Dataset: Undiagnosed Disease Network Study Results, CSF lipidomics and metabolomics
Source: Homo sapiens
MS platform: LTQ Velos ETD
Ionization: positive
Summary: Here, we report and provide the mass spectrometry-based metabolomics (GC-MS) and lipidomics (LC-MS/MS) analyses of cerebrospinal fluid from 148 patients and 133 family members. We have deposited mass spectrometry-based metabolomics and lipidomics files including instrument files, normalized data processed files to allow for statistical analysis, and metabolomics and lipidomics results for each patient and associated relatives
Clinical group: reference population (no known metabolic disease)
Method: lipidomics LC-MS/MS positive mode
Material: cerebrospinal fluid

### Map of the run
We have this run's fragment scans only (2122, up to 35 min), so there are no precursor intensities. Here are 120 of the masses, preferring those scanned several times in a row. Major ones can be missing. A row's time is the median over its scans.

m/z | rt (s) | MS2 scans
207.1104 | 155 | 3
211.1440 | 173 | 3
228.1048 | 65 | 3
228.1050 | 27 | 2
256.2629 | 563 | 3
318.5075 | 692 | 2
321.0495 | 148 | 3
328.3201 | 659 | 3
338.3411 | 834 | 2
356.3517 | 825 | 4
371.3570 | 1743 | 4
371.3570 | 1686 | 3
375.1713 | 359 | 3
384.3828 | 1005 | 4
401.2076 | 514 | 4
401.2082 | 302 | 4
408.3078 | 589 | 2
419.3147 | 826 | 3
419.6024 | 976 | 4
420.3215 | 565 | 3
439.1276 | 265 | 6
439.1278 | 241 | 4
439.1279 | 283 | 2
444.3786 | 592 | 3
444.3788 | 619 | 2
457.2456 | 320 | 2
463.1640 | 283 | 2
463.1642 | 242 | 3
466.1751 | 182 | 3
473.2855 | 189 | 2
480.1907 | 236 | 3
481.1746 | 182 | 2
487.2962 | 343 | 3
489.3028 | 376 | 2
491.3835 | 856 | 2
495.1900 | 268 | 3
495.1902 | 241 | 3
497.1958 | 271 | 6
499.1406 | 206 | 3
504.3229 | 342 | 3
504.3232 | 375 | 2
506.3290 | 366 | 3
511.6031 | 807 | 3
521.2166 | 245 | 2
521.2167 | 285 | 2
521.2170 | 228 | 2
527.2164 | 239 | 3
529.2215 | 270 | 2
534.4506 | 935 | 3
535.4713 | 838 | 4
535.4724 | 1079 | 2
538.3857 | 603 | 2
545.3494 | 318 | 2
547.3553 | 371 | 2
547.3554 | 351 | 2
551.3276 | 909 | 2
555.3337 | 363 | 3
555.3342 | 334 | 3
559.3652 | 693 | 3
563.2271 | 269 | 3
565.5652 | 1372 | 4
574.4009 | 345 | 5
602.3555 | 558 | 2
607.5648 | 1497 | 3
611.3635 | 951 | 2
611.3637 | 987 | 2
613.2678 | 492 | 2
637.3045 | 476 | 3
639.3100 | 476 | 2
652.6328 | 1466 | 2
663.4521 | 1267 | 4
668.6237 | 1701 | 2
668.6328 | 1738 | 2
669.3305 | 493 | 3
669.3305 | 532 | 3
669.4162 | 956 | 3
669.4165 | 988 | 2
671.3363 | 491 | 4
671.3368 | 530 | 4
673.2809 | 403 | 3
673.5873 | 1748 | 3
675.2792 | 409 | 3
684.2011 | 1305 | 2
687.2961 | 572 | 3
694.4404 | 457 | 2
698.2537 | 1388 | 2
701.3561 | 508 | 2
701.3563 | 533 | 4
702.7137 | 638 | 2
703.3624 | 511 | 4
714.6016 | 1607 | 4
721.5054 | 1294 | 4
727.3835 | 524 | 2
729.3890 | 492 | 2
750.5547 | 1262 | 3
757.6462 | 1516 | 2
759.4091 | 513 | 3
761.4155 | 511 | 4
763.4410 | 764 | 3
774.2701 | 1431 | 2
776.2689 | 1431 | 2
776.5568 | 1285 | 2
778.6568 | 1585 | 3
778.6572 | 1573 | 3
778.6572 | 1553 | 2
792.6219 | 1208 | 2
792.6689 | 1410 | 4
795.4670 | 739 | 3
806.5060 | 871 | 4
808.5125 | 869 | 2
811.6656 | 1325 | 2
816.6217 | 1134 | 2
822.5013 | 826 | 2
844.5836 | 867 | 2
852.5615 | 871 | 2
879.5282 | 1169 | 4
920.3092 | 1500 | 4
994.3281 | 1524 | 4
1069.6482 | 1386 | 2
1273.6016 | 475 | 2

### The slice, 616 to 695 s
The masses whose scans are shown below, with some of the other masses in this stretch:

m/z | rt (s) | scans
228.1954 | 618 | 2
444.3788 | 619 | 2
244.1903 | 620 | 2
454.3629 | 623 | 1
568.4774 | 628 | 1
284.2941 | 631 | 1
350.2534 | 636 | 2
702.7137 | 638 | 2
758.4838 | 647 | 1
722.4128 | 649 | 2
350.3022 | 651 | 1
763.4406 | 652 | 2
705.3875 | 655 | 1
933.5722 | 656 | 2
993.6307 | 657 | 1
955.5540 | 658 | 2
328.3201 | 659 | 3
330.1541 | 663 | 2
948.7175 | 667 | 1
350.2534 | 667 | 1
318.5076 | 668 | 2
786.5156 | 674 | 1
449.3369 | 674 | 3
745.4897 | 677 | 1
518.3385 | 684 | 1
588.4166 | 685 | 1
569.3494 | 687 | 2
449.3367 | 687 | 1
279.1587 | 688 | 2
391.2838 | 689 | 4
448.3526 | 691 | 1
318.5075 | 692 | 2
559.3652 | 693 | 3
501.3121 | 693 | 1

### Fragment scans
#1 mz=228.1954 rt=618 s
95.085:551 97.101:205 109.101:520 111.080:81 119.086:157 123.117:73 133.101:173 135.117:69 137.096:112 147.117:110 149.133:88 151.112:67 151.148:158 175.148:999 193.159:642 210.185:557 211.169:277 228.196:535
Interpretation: Ion formula C13H26NO2+; adduct and structure open. Estimated probability 0.98. Likely class: Fatty Acyls. A better scan would help confirm this.
Peaks:
  m/z 228.196 C13H26NO2+ (precursor)
  m/z 211.169 C13H23O2+ (loss of NH3)
  m/z 210.185 C13H24NO+ (loss of H2O)
  m/z 193.159 C13H21O+ (loss of H2O + NH3)
  m/z 175.148 C13H19+ (loss of 2 H2O + NH3)
  m/z 151.148 C11H19+ (loss of C2H7NO2)
  m/z 151.112 C10H15O+
  m/z 149.133 C11H17+
  m/z 147.117 C11H15+
  m/z 135.117 C10H15+
  m/z 133.101 C10H13+
  m/z 123.117 C9H15+
  m/z 119.086 C9H11+
  m/z 111.080 C7H11O+
  m/z 109.101 C8H13+
  m/z 97.101 C7H13+
  m/z 95.085 C7H11+

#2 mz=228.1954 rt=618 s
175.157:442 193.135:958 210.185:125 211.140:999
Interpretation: Tentative composition C13H26NO2+. A better scan would help confirm this. Much of the strong signal is not assigned to this ion.

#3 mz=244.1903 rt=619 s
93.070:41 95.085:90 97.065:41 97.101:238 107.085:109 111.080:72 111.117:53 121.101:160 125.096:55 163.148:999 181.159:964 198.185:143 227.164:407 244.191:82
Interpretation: Ion formula C13H26NO3+; adduct and structure open. This ion alone may not settle the call. Estimated probability 0.97.
Peaks:
  m/z 244.191 C13H26NO3+ (precursor)
  m/z 227.164 C13H23O3+ (loss of NH3)
  m/z 198.185 C12H24NO+ (loss of CH2O2)
  m/z 181.159 C12H21O+ (loss of CH5NO2)
  m/z 163.148 C12H19+
  m/z 125.096 C8H13O+
  m/z 121.101 C9H13+
  m/z 111.117 C8H15+
  m/z 111.080 C7H11O+
  m/z 107.085 C8H11+
  m/z 97.101 C7H13+
  m/z 97.065 C6H9O+
  m/z 95.085 C7H11+
  m/z 93.070 C7H9+

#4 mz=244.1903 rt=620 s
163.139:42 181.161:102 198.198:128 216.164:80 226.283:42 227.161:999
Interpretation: Tentative composition C13H26NO3+.

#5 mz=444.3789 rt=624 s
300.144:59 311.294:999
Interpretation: Reads as siloxane background ion. A better scan would help confirm this. Estimated probability 0.93.

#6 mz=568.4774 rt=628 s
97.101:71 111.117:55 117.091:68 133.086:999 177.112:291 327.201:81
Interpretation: [M+NH4]+ of C30H62O8; a weak lead is CCCCCCCCCCCCCCCCOCCOCCOCCOCCOCCOCCOCCO or something close to it. Estimated probability 0.64. Likely class: Organooxygen compounds.
Peaks:
  m/z 327.201 C14H31O8+
  m/z 117.091 C6H13O2+
  m/z 111.117 C8H15+
  m/z 97.101 C7H13+

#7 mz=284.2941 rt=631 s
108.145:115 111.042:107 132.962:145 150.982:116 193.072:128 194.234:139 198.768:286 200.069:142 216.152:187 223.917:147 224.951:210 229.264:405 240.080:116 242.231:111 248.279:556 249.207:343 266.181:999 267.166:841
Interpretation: Tentative composition C18H38NO+. Much of the strong signal is not assigned to this ion.

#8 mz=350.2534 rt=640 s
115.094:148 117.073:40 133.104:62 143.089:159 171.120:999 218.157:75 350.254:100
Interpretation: Tentative formulas, best first: C21H36NOS+, score 0.41.

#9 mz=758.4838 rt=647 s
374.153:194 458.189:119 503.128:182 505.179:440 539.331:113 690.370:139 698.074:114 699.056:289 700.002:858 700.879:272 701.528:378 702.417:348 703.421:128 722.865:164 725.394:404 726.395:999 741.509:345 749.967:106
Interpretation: Tentative composition C44H64N5O6+. This ion alone may not settle the call.

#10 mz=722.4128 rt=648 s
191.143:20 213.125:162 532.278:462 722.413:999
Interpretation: Tentatively Antioxidant TH-1790, Cc1cc(C(C)(C)C)c(O)c(C)c1Cn1c(=O)n(Cc2c(C)cc(C(C)(C)C)c(O)c2C)c(=O)n(Cc2c(C)cc(C(C)(C)C)c(O)c2C)c1=O (C42H57N3O6, [M+Na]+). Estimated probability 0.57. Likely class: Benzene and substituted derivatives.
Ranked candidates for C42H57N3O6 [M+Na]+:
  57% Antioxidant TH-1790, Cc1cc(C(C)(C)C)c(O)c(C)c1Cn1c(=O)n(Cc2c(C)cc(C(C)(C)C)c(O)c2C)c(=O)n(Cc2c(C)cc(C(C)(C)C)c(O)c2C)c1=O
  4% CCc1cc(Cn2c(=O)n(Cc3cc(CC)c(O)c(C(C)(C)C)c3)c(=O)n(Cc3cc(CC)c(O)c(C(C)(C)C)c3)c2=O)cc(C(C)(C)C)c1O
  4% CC(C)c1cc(Cn2c(=O)n(Cc3cc(C(C)C)c(O)c(C(C)C)c3)c(=O)n(Cc3cc(C(C)C)c(O)c(C(C)C)c3)c2=O)cc(C(C)C)c1O
  35% other
Peaks:
  m/z 722.413 C42H57N3NaO6+ (precursor)
  m/z 191.143 C13H19O+

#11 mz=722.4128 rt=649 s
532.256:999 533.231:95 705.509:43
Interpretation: Tentatively Antioxidant TH-1790, Cc1cc(C(C)(C)C)c(O)c(C)c1Cn1c(=O)n(Cc2c(C)cc(C(C)(C)C)c(O)c2C)c(=O)n(Cc2c(C)cc(C(C)(C)C)c(O)c2C)c1=O (C42H57N3O6, [M+Na]+). Estimated probability 0.53. Likely class: Benzene and substituted derivatives. A better scan would help confirm this.
Ranked candidates for C42H57N3O6 [M+Na]+:
  53% Antioxidant TH-1790, Cc1cc(C(C)(C)C)c(O)c(C)c1Cn1c(=O)n(Cc2c(C)cc(C(C)(C)C)c(O)c2C)c(=O)n(Cc2c(C)cc(C(C)(C)C)c(O)c2C)c1=O
  3% CCc1cc(Cn2c(=O)n(Cc3cc(CC)c(O)c(C(C)(C)C)c3)c(=O)n(Cc3cc(CC)c(O)c(C(C)(C)C)c3)c2=O)cc(C(C)(C)C)c1O
  3% CC(C)c1cc(Cn2c(=O)n(Cc3cc(C(C)C)c(O)c(C(C)C)c3)c(=O)n(Cc3cc(C(C)C)c(O)c(C(C)C)c3)c2=O)cc(C(C)C)c1O
  41% other
Peaks:
  m/z 533.231 C33H34NaO5+
  m/z 532.256 C32H35N3NaO3+

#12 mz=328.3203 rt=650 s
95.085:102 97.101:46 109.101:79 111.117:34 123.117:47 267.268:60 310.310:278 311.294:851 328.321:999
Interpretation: [M+H]+ of C20H41NO2; probably NAE 18:0, CCCCCCCCCCCCCCCCCC(=O)NCCO or a near isomer. Estimated probability 0.70. Likely class: Organonitrogen compounds.
Peaks:
  m/z 328.321 C20H42NO2+ (precursor)
  m/z 311.294 C20H39O2+ (loss of NH3)
  m/z 310.310 C20H40NO+ (loss of H2O)
  m/z 267.268 C18H35O+ (loss of C2H7NO)
  m/z 123.117 C9H15+
  m/z 111.117 C8H15+
  m/z 109.101 C8H13+
  m/z 97.101 C7H13+
  m/z 95.085 C7H11+

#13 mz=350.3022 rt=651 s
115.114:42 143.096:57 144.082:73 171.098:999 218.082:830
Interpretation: Ion formula C20H41NNaO2+; adduct and structure open. This ion alone may not settle the call. Much of the strong signal is not assigned to this ion.

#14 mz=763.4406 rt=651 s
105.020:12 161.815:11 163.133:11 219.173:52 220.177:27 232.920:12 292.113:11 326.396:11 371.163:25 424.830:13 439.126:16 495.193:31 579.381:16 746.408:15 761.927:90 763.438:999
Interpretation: Tentative composition C44H60N4NaO6+. This ion alone may not settle the call. Estimated probability 0.84.
Peaks:
  m/z 763.438 C44H60N4NaO6+ (precursor)
  m/z 746.408 C44H57N3NaO6+ (loss of NH3)
  m/z 220.177 C11H23N3Na+
  m/z 163.133 C8H19O3+

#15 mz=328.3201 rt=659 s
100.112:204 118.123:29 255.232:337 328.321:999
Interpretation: Likely formula C20H41NO2 ([M+H]+, ion C20H42NO2+). Estimated probability 0.99. Likely class: Fatty Acyls.
Ranked candidates for C20H41NO2 [M+H]+:
  48% 2-(diethylamino)ethyl tetradecanoate, CCCCCCCCCCCCCC(=O)OCCN(CC)CC
  52% other
Peaks:
  m/z 328.321 C20H42NO2+ (precursor)
  m/z 255.232 C16H31O2+ (loss of C4H11N)
  m/z 118.123 C6H16NO+
  m/z 100.112 C6H14N+

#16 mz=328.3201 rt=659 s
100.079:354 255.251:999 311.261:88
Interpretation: Tentative composition C20H42NO2+. A better scan would help confirm this. Much of the strong signal is not assigned to this ion.

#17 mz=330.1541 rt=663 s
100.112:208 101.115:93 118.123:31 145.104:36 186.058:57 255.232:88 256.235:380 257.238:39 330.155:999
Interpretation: Small ions: 118.123 C6H16NO+, 100.112 C6H14N+.

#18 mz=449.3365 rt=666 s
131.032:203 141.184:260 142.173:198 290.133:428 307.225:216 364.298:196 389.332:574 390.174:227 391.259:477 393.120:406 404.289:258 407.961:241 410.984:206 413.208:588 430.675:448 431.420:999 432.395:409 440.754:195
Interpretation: Tentative composition C26H45N2O4+. A better scan would help confirm this. Much of the strong signal is not assigned to this ion.

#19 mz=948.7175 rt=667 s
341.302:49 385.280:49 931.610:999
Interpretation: Ion formula C48H102NO16+; adduct and structure open. A better scan would help confirm this. Much of the strong signal is not assigned to this ion.

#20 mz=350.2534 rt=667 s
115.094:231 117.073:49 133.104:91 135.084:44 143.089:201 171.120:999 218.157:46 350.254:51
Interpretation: Tentative formulas, best first: C21H36NOS+, score 0.49.

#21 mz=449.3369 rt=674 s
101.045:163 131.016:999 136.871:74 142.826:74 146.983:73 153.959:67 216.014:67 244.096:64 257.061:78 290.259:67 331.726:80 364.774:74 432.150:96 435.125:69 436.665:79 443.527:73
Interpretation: Tentative composition C26H45N2O4+. A better scan would help confirm this. Much of the strong signal is not assigned to this ion.

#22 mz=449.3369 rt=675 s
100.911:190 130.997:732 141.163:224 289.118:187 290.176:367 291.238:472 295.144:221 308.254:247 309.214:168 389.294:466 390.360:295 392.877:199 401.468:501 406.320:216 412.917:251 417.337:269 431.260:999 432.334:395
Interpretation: Tentative composition C26H45N2O4+. A better scan would help confirm this.

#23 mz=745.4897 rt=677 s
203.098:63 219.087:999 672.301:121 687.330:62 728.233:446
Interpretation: Tentative composition C44H65N4O6+. This ion alone may not settle the call. Estimated probability 0.61.

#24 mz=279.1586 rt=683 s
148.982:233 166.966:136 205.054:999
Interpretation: Ion formula C16H23O4+; adduct and structure open. A better scan would help confirm this. Much of the strong signal is not assigned to this ion.

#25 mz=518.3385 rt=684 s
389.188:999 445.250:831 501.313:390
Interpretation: Tentative composition C30H49NO4P+. This ion alone may not settle the call. Estimated probability 0.69.
Peaks:
  m/z 501.313 C30H46O4P+ (loss of NH3)
  m/z 445.250 C26H38O4P+ (loss of C4H11N)
  m/z 389.188 C22H30O4P+

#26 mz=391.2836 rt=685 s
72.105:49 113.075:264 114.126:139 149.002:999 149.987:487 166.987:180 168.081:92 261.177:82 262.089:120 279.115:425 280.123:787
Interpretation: Tentative composition C24H39O4+. A better scan would help confirm this. Much of the strong signal is not assigned to this ion.

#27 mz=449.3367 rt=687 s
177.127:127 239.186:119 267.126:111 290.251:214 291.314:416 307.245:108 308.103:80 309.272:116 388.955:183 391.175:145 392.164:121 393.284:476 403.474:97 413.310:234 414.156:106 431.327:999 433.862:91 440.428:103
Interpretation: Tentative composition C26H45N2O4+. Estimated probability 0.57.
Peaks:
  m/z 431.327 C26H43N2O3+ (loss of H2O)
  m/z 307.245 C23H31+
  m/z 290.251 C19H32NO+
  m/z 177.127 C12H17O+

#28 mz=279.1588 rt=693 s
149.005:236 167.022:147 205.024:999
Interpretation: Ion formula C16H23O4+; adduct and structure open. A better scan would help confirm this. Much of the strong signal is not assigned to this ion.

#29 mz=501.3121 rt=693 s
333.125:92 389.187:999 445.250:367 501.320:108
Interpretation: Likely formula C30H45O4P ([M+H]+, ion C30H46O4P+). Estimated probability 0.78.
Ranked candidates for C30H45O4P [M+H]+:
  22% CC1c2cc(C(C)(C)C)cc(C(C)(C)C)c2OP(=O)(O)Oc2c1cc(C(C)(C)C)cc2C(C)(C)C
  6% Cc1c(C(C)(C)C)cc(C(C)(C)C)c2c1-c1c(C)c(C(C)(C)C)cc(C(C)(C)C)c1OP(=O)(O)O2
  4% CC(C)(C)c1cc2c(c(C(C)(C)C)c1)OP(=O)(O)Oc1c(cc(C(C)(C)C)cc1C(C)(C)C)CC2
  68% other
Peaks:
  m/z 445.250 C26H38O4P+ (loss of C4H8)
  m/z 389.187 C22H30O4P+
  m/z 333.125 C18H22O4P+

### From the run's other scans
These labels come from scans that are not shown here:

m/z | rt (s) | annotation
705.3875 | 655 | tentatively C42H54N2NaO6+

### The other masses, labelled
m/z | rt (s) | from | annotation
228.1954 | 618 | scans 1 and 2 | probably C13H26NO2+
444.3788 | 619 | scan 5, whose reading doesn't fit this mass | unlabelled
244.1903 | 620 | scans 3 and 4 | probably C13H26NO3+
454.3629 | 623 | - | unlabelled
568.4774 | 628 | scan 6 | tentatively CCCCCCCCCCCCCCCCOCCOCCOCCOCCOCCOCCOCCO or an isomer, C30H62O8 [M+NH4]+, usually a lab contaminant
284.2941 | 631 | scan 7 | tentatively C18H38NO+ (the spectrum may be mixed)
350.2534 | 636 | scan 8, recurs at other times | unlabelled (perhaps background, or a peak's tail)
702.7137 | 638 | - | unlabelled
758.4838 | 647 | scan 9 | tentatively C44H64N5O6+
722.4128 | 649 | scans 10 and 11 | tentatively Antioxidant TH-1790, C42H57N3O6 [M+Na]+, usually a lab contaminant
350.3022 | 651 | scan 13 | probably C20H41NNaO2+ (the spectrum may be mixed)
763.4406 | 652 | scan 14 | tentatively C44H60N4NaO6+
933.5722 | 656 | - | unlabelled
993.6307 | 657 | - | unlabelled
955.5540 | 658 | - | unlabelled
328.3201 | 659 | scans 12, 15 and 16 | likely NAE 18:0 or an isomer, C20H41NO2 [M+H]+
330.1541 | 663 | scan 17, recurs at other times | unlabelled (perhaps background, or a peak's tail)
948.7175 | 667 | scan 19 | probably C48H102NO16+ (the spectrum may be mixed)
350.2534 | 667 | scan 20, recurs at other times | unlabelled (perhaps background, or a peak's tail)
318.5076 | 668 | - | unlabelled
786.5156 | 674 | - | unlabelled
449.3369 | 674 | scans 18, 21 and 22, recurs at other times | tentatively C26H45N2O4+ (the spectrum may be mixed) (perhaps background, or a peak's tail)
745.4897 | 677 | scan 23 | tentatively C44H65N4O6+
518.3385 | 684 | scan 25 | tentatively C30H49NO4P+
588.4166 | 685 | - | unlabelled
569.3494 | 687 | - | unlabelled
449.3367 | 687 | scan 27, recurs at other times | tentatively C26H45N2O4+ (perhaps background, or a peak's tail)
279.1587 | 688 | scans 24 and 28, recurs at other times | probably C16H23O4+ (the spectrum may be mixed) (perhaps background, or a peak's tail)
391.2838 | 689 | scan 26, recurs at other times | tentatively C24H39O4+ (the spectrum may be mixed) (perhaps background, or a peak's tail)
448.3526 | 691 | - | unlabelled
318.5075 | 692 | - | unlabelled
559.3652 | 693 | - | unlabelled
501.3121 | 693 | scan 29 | probably C30H45O4P [M+H]+